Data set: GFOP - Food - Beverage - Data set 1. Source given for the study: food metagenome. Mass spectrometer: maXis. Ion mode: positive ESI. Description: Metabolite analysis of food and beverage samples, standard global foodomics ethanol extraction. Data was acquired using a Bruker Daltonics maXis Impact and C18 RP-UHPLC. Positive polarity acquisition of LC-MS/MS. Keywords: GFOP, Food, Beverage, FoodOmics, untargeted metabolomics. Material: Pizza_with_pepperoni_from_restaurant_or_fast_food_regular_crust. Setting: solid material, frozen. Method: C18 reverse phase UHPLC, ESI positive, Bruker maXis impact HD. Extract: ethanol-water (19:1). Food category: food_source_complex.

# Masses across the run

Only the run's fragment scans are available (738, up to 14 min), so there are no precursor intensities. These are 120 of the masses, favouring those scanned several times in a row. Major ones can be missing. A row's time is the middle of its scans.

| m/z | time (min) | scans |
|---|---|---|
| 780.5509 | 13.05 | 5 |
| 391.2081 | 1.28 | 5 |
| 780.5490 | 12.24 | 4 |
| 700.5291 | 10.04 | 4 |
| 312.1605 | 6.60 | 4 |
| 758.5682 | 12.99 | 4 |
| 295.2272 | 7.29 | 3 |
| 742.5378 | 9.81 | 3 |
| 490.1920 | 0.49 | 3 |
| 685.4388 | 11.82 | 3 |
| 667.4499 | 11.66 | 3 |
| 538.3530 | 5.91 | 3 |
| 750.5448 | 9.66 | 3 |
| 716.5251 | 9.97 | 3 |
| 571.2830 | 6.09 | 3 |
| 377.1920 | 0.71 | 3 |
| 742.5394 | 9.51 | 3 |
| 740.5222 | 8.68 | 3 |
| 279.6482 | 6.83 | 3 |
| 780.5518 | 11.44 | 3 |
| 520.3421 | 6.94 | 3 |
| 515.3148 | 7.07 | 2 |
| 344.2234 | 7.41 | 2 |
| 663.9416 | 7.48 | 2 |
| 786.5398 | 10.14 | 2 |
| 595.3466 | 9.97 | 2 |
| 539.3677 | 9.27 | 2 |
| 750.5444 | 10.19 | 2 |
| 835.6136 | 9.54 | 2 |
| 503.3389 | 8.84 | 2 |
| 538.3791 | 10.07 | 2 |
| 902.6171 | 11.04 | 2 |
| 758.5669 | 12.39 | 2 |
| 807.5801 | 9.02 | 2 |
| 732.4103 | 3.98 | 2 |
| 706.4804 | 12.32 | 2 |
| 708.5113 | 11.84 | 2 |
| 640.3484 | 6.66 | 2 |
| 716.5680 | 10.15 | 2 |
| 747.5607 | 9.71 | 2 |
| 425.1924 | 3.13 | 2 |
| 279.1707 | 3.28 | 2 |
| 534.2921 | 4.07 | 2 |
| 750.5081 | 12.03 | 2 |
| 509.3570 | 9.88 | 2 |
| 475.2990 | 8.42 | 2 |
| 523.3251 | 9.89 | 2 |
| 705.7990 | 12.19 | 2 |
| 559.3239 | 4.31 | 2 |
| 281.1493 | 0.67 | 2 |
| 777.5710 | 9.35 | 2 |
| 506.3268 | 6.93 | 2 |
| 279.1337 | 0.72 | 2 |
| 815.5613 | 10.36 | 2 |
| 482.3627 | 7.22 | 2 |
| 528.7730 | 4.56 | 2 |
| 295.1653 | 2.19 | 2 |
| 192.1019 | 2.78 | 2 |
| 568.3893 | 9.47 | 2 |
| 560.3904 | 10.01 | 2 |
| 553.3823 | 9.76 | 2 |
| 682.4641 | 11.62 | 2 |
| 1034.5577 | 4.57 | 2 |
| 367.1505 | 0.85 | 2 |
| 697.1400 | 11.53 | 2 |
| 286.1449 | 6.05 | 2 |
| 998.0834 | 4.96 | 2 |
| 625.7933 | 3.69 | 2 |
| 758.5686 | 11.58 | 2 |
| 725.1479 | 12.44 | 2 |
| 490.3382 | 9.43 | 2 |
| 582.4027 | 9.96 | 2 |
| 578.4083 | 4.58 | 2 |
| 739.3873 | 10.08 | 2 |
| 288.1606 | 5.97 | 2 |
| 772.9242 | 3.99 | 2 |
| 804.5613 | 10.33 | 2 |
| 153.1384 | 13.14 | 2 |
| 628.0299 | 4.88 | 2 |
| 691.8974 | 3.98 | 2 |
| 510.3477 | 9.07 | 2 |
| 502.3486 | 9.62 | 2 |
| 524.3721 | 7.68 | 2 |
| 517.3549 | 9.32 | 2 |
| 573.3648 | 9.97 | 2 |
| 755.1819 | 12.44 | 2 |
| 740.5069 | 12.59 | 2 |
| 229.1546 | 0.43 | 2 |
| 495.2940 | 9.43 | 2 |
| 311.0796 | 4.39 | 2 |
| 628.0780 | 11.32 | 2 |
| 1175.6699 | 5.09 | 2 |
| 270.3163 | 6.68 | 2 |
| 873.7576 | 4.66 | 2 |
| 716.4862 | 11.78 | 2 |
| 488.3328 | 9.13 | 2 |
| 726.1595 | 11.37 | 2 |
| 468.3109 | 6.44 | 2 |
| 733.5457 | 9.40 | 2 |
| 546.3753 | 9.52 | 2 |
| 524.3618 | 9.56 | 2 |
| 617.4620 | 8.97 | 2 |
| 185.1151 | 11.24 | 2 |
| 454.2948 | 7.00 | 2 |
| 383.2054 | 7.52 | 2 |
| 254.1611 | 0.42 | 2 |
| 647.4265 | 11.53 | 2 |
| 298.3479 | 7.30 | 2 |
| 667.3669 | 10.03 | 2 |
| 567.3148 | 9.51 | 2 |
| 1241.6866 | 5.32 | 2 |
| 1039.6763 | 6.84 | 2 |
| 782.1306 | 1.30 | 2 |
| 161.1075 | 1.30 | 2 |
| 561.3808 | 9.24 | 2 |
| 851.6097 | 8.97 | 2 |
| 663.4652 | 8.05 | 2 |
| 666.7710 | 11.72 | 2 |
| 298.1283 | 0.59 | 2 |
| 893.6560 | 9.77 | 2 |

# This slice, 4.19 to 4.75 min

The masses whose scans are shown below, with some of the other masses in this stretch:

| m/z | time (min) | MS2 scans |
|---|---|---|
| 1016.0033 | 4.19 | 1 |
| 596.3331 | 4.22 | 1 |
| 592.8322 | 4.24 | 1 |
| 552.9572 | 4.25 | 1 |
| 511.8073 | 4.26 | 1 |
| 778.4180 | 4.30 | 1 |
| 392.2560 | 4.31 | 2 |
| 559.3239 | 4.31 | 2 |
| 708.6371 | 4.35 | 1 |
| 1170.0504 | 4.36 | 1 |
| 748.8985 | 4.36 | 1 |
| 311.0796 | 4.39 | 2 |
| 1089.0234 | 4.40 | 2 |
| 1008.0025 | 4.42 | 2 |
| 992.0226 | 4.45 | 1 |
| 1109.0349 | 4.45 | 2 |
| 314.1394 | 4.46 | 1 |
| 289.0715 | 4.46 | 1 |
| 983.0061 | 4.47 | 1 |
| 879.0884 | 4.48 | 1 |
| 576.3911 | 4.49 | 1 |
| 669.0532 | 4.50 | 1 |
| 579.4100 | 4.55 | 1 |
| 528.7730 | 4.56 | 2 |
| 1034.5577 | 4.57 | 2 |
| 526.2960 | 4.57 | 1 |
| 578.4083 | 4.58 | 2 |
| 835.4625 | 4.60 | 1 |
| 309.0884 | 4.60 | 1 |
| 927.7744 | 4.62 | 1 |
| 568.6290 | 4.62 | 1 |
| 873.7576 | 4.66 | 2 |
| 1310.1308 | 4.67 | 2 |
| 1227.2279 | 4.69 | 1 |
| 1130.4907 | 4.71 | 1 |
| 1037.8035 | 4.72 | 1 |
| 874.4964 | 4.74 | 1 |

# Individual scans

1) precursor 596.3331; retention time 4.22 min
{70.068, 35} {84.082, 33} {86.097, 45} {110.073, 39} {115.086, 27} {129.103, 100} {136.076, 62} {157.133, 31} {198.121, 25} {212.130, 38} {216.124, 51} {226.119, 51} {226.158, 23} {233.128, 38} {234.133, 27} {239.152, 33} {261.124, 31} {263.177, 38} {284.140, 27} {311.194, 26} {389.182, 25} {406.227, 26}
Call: Fragments with one fitting formula: 115.086 C5H11N2O+, 86.097 C5H12N+, 84.082 C5H10N+. Often a marker: 86.097 (leucine or isoleucine immonium), 84.082 (lysine or pipecolate immonium); isomers are possible.

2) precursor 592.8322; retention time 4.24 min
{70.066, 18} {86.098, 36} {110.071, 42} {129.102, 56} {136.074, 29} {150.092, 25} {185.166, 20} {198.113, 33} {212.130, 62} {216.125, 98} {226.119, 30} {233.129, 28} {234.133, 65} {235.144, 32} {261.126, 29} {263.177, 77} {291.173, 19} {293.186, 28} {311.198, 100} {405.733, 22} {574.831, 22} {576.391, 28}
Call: Fragments with one fitting formula: 86.098 C5H12N+, 70.066 C4H8N+. Often a marker: 86.098 (leucine or isoleucine immonium), 70.066 (proline immonium); isomers are possible.

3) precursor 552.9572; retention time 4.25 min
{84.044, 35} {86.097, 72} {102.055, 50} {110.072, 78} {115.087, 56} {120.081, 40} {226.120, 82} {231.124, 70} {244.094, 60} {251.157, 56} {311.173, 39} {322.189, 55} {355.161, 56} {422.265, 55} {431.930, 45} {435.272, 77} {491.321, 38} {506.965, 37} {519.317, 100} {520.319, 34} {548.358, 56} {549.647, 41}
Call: Fragments with one fitting formula: 115.087 C5H11N2O+, 102.055 C4H8NO2+, 86.097 C5H12N+. Often a marker: 86.097 (leucine or isoleucine immonium); isomers are possible.

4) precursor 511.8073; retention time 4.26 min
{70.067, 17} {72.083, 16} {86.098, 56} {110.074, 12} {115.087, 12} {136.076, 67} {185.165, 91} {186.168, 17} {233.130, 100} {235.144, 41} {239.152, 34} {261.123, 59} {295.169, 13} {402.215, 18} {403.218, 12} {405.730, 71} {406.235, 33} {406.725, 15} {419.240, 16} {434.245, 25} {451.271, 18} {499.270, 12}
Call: Fragments with one fitting formula: 115.087 C5H11N2O+, 86.098 C5H12N+, 72.083 C4H10N+. Often a marker: 86.098 (leucine or isoleucine immonium); isomers are possible.

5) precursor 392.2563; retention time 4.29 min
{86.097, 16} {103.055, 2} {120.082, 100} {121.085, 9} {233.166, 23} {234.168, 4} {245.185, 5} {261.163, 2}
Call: [M+H]+ of C21H33N3O4; a weak lead is Phe-Ile-Leu, CCC(C)C(NC(=O)C(N)Cc1ccccc1)C(=O)NC(CC(C)C)C(=O)O or something close to it. Likely class: Polypeptides.
Fragment ions:
- 245.185 = C12H25N2O3+
- 233.166 = C14H21N2O+
- 120.082 = C8H10N+
- 86.097 = C5H12N+

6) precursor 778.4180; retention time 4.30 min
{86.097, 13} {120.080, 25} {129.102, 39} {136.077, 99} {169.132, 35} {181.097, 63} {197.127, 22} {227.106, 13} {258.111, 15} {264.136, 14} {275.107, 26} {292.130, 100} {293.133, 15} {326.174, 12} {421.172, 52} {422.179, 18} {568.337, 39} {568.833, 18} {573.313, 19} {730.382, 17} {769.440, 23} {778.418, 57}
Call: Fragments with one fitting formula: 86.097 C5H12N+.

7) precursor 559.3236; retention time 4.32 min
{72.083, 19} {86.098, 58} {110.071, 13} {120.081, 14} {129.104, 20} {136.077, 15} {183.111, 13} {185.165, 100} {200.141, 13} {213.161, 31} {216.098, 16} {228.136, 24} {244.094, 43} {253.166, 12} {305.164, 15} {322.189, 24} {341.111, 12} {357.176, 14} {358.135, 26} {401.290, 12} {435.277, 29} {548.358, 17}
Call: C28H43N6O6+; most likely C28H42N6O6 as [M+H]+. No structure assigned. This scan alone may not settle the call.
Fragment ions:
- 357.176 = C15H25N4O6+
- 244.094 = C9H14N3O5+
- 228.136 = C10H18N3O3+
- 216.098 = C8H14N3O4+
- 213.161 = C11H21N2O2+
- 185.165 = C10H21N2O+
- 136.077 = C8H10NO+
- 129.104 = C6H13N2O+
- 120.081 = C8H10N+
- 110.071 = C5H8N3+
- 86.098 = C5H12N+

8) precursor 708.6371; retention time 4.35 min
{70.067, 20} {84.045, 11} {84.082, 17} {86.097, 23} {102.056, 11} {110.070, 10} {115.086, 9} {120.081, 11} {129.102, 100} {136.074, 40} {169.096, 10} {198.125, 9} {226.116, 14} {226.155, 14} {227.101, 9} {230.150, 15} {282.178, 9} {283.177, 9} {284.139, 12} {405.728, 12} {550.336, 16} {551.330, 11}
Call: Fragments with one fitting formula: 120.081 C8H10N+, 115.086 C5H11N2O+, 102.056 C4H8NO2+, 86.097 C5H12N+, 84.082 C5H10N+, 84.045 C4H6NO+. Often a marker: 86.097 (leucine or isoleucine immonium), 84.082 (lysine or pipecolate immonium); isomers are possible.

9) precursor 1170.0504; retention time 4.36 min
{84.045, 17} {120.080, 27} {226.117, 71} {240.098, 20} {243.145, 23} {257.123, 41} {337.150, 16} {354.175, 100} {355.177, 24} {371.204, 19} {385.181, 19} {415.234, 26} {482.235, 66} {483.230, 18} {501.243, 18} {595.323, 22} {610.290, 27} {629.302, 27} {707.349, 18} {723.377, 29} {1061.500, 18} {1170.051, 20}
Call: Fragments with one fitting formula: 84.045 C4H6NO+. Often a marker: 84.045 (glutamate or glutamine fragment); isomers are possible.

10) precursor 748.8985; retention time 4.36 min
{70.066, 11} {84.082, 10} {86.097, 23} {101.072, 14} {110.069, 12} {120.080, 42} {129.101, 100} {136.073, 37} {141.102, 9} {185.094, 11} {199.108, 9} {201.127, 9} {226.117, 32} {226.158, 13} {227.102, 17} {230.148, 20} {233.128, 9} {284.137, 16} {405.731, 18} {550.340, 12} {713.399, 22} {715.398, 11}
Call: Fragments with one fitting formula: 101.072 C4H9N2O+, 86.097 C5H12N+, 84.082 C5H10N+, 70.066 C4H8N+. Often a marker: 86.097 (leucine or isoleucine immonium); isomers are possible.

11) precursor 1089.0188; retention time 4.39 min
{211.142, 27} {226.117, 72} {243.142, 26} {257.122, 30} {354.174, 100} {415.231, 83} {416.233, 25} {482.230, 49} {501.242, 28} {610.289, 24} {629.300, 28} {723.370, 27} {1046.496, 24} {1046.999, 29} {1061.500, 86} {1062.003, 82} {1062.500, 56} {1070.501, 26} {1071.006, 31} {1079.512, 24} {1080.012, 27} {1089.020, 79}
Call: Mass differences fit H2O to 1071.006, HCN to 1062.003.

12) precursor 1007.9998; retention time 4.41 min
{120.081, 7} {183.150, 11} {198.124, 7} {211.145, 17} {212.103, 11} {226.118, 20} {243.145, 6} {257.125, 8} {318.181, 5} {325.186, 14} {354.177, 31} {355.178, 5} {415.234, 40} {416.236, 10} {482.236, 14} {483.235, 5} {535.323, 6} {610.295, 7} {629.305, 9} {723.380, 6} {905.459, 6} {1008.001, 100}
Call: No confident match or formula.

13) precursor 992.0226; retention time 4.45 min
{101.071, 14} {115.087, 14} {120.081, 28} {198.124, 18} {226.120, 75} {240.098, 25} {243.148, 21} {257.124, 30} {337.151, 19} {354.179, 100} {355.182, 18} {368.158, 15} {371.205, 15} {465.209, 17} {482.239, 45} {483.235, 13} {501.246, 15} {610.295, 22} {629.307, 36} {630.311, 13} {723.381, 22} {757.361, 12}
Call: Fragments with one fitting formula: 115.087 C5H11N2O+, 101.071 C4H9N2O+.

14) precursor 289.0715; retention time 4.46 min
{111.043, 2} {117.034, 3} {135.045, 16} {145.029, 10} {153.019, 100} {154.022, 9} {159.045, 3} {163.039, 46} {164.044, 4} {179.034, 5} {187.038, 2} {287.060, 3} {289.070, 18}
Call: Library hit: Eriodictyol; C15H12O6; [M+H]+; O=C1CC(c2ccc(O)c(O)c2)Oc2cc(O)cc(O)c21. Alternative with the same formula: O=C1c2cc(O)cc(O)c2OCC1c1ccc(O)c(O)c1.
Fragment ions:
- 289.070 = C15H13O6+ (precursor)
- 179.034 = C9H7O4+
- 163.039 = C9H7O3+
- 159.045 = C10H7O2+
- 153.019 = C7H5O4+
- 145.029 = C9H5O2+
- 135.045 = C8H7O2+
- 117.034 = C8H5O+
- 111.043 = C6H7O2+

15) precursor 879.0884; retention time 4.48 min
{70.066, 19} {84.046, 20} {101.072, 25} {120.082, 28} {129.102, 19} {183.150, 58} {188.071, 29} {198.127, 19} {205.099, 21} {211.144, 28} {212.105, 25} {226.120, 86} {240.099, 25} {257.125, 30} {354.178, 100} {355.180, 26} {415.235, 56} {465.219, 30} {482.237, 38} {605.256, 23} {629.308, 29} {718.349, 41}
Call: Fragments with one fitting formula: 120.082 C8H10N+, 101.072 C4H9N2O+, 84.046 C4H6NO+, 70.066 C4H8N+. Often a marker: 120.082 (phenylalanine immonium), 84.046 (glutamate or glutamine fragment), 70.066 (proline immonium); isomers are possible.

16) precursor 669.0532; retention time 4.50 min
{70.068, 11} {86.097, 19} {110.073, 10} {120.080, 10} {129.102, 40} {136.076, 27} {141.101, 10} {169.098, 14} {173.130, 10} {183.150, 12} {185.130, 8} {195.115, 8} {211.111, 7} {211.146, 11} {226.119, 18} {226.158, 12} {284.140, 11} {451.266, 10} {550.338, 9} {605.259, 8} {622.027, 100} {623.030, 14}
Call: Fragments with one fitting formula: 86.097 C5H12N+. Often a marker: 86.097 (leucine or isoleucine immonium); isomers are possible.

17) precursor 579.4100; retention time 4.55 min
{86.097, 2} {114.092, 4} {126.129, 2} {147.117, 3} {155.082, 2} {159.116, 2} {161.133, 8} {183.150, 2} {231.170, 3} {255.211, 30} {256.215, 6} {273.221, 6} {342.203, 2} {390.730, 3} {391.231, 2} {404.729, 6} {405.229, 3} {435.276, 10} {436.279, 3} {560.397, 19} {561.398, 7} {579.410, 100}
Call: [M+H]+ of C33H55NO7; a weak lead is CC1CCC2(NC1)OC1CC3C4CCC5CC(OC6OC(CO)C(O)C(O)C6O)CCC5(C)C4CCC3(C)C1C2C or something close to it. What was isolated is the M+1 isotope of that ion.

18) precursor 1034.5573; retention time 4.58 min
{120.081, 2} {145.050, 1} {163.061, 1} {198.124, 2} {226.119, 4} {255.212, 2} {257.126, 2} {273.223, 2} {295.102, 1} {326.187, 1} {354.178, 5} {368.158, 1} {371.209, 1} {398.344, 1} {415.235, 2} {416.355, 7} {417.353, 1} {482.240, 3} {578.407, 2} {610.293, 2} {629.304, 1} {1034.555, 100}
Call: [M+H]+ of C50H83NO21: Tomatine, CC1CCC2(NC1)OC1CC3C4CCC5CC(OC6OC(CO)C(OC7OC(CO)C(O)C(OC8OCC(O)C(O)C8O)C7OC7OC(CO)C(O)C(O)C7O)C(O)C6O)CCC5(C)C4CCC3(C)C1C2C, or an isomer much like it. Likely class: Steroids and steroid derivatives.
Fragment ions:
- 1034.555 = C50H84NO21+ (precursor)
- 629.304 = C27H49O16+
- 578.407 = C33H56NO7+
- 482.240 = C24H36NO9+
- 417.353 = C31H45+
- 416.355 = C27H46NO2+
- 415.235 = C21H35O8+
- 398.344 = C27H44NO+
- 371.209 = C19H31O7+
- 368.158 = C14H26NO10+
- 354.178 = C14H28NO9+
- 295.102 = C11H19O9+
- 273.223 = C19H29O+
- 255.212 = C19H27+
- 163.061 = C6H11O5+
- 145.050 = C6H9O4+
- 120.081 = C8H10N+
Possible structures for C50H83NO21 [M+H]+ (probability):
- Tomatine, CC1CCC2(NC1)OC1CC3C4CCC5CC(OC6OC(CO)C(OC7OC(CO)C(O)C(OC8OCC(O)C(O)C8O)C7OC7OC(CO)C(O)C(O)C7O)C(O)C6O)CCC5(C)C4CCC3(C)C1C2C 0.33
- CC1CCC2(NC1)OC1CC3C4CCC5CC(OC6OC(CO)C(OC7OC(CO)C(OC8OCC(O)C(O)C8O)C(O)C7OC7OC(CO)C(O)C(O)C7O)C(O)C6O)CCC5(C)C4CCC3(C)C1C2C 0.28
- CC1CCC2(NC1)OC1CC3C4CCC5CC(OC6OC(CO)C(OC7OC(CO)C(O)C(OC8OCC(O)C(O)C8O)C7O)C(O)C6OC6OC(CO)C(O)C(O)C6O)CCC5(C)C4CCC3(C)C1C2C 0.06
- CC1CCC2(NC1)OC1CC3C4CCC5CC(OC6OC(CO)C(OC7OC(CO)C(O)C(O)C7OC7OC(CO)C(O)C(O)C7O)C(OC7OCC(O)C(O)C7O)C6O)CCC5(C)C4CCC3(C)C1C2C 0.06
- something else 0.27

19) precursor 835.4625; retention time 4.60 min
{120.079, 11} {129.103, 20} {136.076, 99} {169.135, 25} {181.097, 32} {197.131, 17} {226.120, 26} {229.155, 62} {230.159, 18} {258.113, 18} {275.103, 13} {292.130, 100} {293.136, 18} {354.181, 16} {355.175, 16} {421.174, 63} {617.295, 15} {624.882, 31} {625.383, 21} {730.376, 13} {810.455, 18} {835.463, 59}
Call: Tentative composition C39H63N8O12+. This scan alone may not settle the call.
Fragment ions:
- 835.463 = C39H63N8O12+ (precursor)
- 226.120 = C10H16N3O3+
- 197.131 = C10H17N2O2+
- 169.135 = C9H17N2O+
- 136.076 = C8H10NO+
- 129.103 = C6H13N2O+

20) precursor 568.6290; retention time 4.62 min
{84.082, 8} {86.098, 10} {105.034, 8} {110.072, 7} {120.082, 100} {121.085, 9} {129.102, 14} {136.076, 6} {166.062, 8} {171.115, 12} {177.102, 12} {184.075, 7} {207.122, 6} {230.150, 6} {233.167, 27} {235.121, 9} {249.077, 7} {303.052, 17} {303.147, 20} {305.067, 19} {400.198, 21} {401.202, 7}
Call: Fragments with one fitting formula: 120.082 C8H10N+, 86.098 C5H12N+, 84.082 C5H10N+. Often a marker: 120.082 (phenylalanine immonium); isomers are possible.

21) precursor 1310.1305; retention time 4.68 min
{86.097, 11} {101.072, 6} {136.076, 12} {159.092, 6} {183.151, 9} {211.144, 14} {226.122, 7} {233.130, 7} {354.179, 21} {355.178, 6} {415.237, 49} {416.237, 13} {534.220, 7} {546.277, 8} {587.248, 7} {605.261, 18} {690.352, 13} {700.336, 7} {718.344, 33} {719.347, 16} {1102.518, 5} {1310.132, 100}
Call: Fragments with one fitting formula: 101.072 C4H9N2O+, 86.097 C5H12N+. Often a marker: 86.097 (leucine or isoleucine immonium); isomers are possible.

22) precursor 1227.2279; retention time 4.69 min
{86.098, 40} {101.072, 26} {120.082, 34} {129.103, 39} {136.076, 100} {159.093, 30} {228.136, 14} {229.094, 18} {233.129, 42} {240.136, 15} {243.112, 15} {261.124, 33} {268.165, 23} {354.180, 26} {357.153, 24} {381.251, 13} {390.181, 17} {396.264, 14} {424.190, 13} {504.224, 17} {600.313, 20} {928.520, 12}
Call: Fragments with one fitting formula: 120.082 C8H10N+, 101.072 C4H9N2O+, 86.098 C5H12N+. Often a marker: 120.082 (phenylalanine immonium), 86.098 (leucine or isoleucine immonium); isomers are possible.

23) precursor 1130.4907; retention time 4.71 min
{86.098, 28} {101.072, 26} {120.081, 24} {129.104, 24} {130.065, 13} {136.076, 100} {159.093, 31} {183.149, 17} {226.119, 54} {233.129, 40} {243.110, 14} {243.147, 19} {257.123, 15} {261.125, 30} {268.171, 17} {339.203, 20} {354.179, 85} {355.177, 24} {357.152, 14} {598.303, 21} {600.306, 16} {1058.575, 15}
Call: Fragments with one fitting formula: 120.081 C8H10N+, 101.072 C4H9N2O+, 86.098 C5H12N+. Often a marker: 120.081 (phenylalanine immonium), 86.098 (leucine or isoleucine immonium); isomers are possible.

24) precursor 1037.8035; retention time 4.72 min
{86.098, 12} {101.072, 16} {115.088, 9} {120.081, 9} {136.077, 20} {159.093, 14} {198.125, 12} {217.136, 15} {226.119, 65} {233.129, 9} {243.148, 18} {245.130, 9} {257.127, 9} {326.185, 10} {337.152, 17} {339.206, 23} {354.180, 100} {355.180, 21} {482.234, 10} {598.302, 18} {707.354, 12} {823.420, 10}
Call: Fragments with one fitting formula: 115.088 C5H11N2O+, 101.072 C4H9N2O+, 86.098 C5H12N+.

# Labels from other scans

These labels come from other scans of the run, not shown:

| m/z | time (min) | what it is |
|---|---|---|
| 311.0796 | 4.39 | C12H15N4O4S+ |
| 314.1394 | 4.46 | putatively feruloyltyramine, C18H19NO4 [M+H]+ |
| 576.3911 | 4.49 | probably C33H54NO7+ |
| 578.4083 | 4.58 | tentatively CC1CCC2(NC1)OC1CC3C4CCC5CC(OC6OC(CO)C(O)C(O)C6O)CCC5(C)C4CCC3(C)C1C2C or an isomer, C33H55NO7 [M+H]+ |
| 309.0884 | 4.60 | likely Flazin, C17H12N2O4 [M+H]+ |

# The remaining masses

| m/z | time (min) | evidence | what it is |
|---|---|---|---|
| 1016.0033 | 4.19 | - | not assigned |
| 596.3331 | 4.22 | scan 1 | not assigned |
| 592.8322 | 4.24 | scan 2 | not assigned |
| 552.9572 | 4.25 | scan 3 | not assigned |
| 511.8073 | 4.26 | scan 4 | not assigned |
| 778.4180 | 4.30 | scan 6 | not assigned |
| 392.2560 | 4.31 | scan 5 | tentatively Phe-Ile-Leu or an isomer, C21H33N3O4 [M+H]+ |
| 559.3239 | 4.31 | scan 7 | probably C28H42N6O6 [M+H]+ |
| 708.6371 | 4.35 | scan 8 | not assigned |
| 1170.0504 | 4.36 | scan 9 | not assigned |
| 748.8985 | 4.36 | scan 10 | not assigned |
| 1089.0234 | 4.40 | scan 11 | not assigned |
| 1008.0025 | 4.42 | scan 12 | not assigned |
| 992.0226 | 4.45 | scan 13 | not assigned |
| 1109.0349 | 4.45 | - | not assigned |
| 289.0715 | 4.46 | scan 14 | putatively Eriodictyol or an isomer, C15H12O6 [M+H]+ |
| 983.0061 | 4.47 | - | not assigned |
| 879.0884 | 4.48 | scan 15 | not assigned |
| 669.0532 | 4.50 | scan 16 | not assigned |
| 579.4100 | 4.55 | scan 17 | perhaps an isotope peak of C33H56NO7+ |
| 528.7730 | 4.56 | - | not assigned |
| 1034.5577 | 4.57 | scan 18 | Tomatine or an isomer, C50H83NO21 [M+H]+ |
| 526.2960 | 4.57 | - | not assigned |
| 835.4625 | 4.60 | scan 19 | tentatively C39H63N8O12+ |
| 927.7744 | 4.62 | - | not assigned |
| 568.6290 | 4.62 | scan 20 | not assigned |
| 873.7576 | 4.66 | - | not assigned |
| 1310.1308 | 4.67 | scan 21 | not assigned |
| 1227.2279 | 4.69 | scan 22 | not assigned |
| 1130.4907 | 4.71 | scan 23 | not assigned |
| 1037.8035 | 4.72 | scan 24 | not assigned |
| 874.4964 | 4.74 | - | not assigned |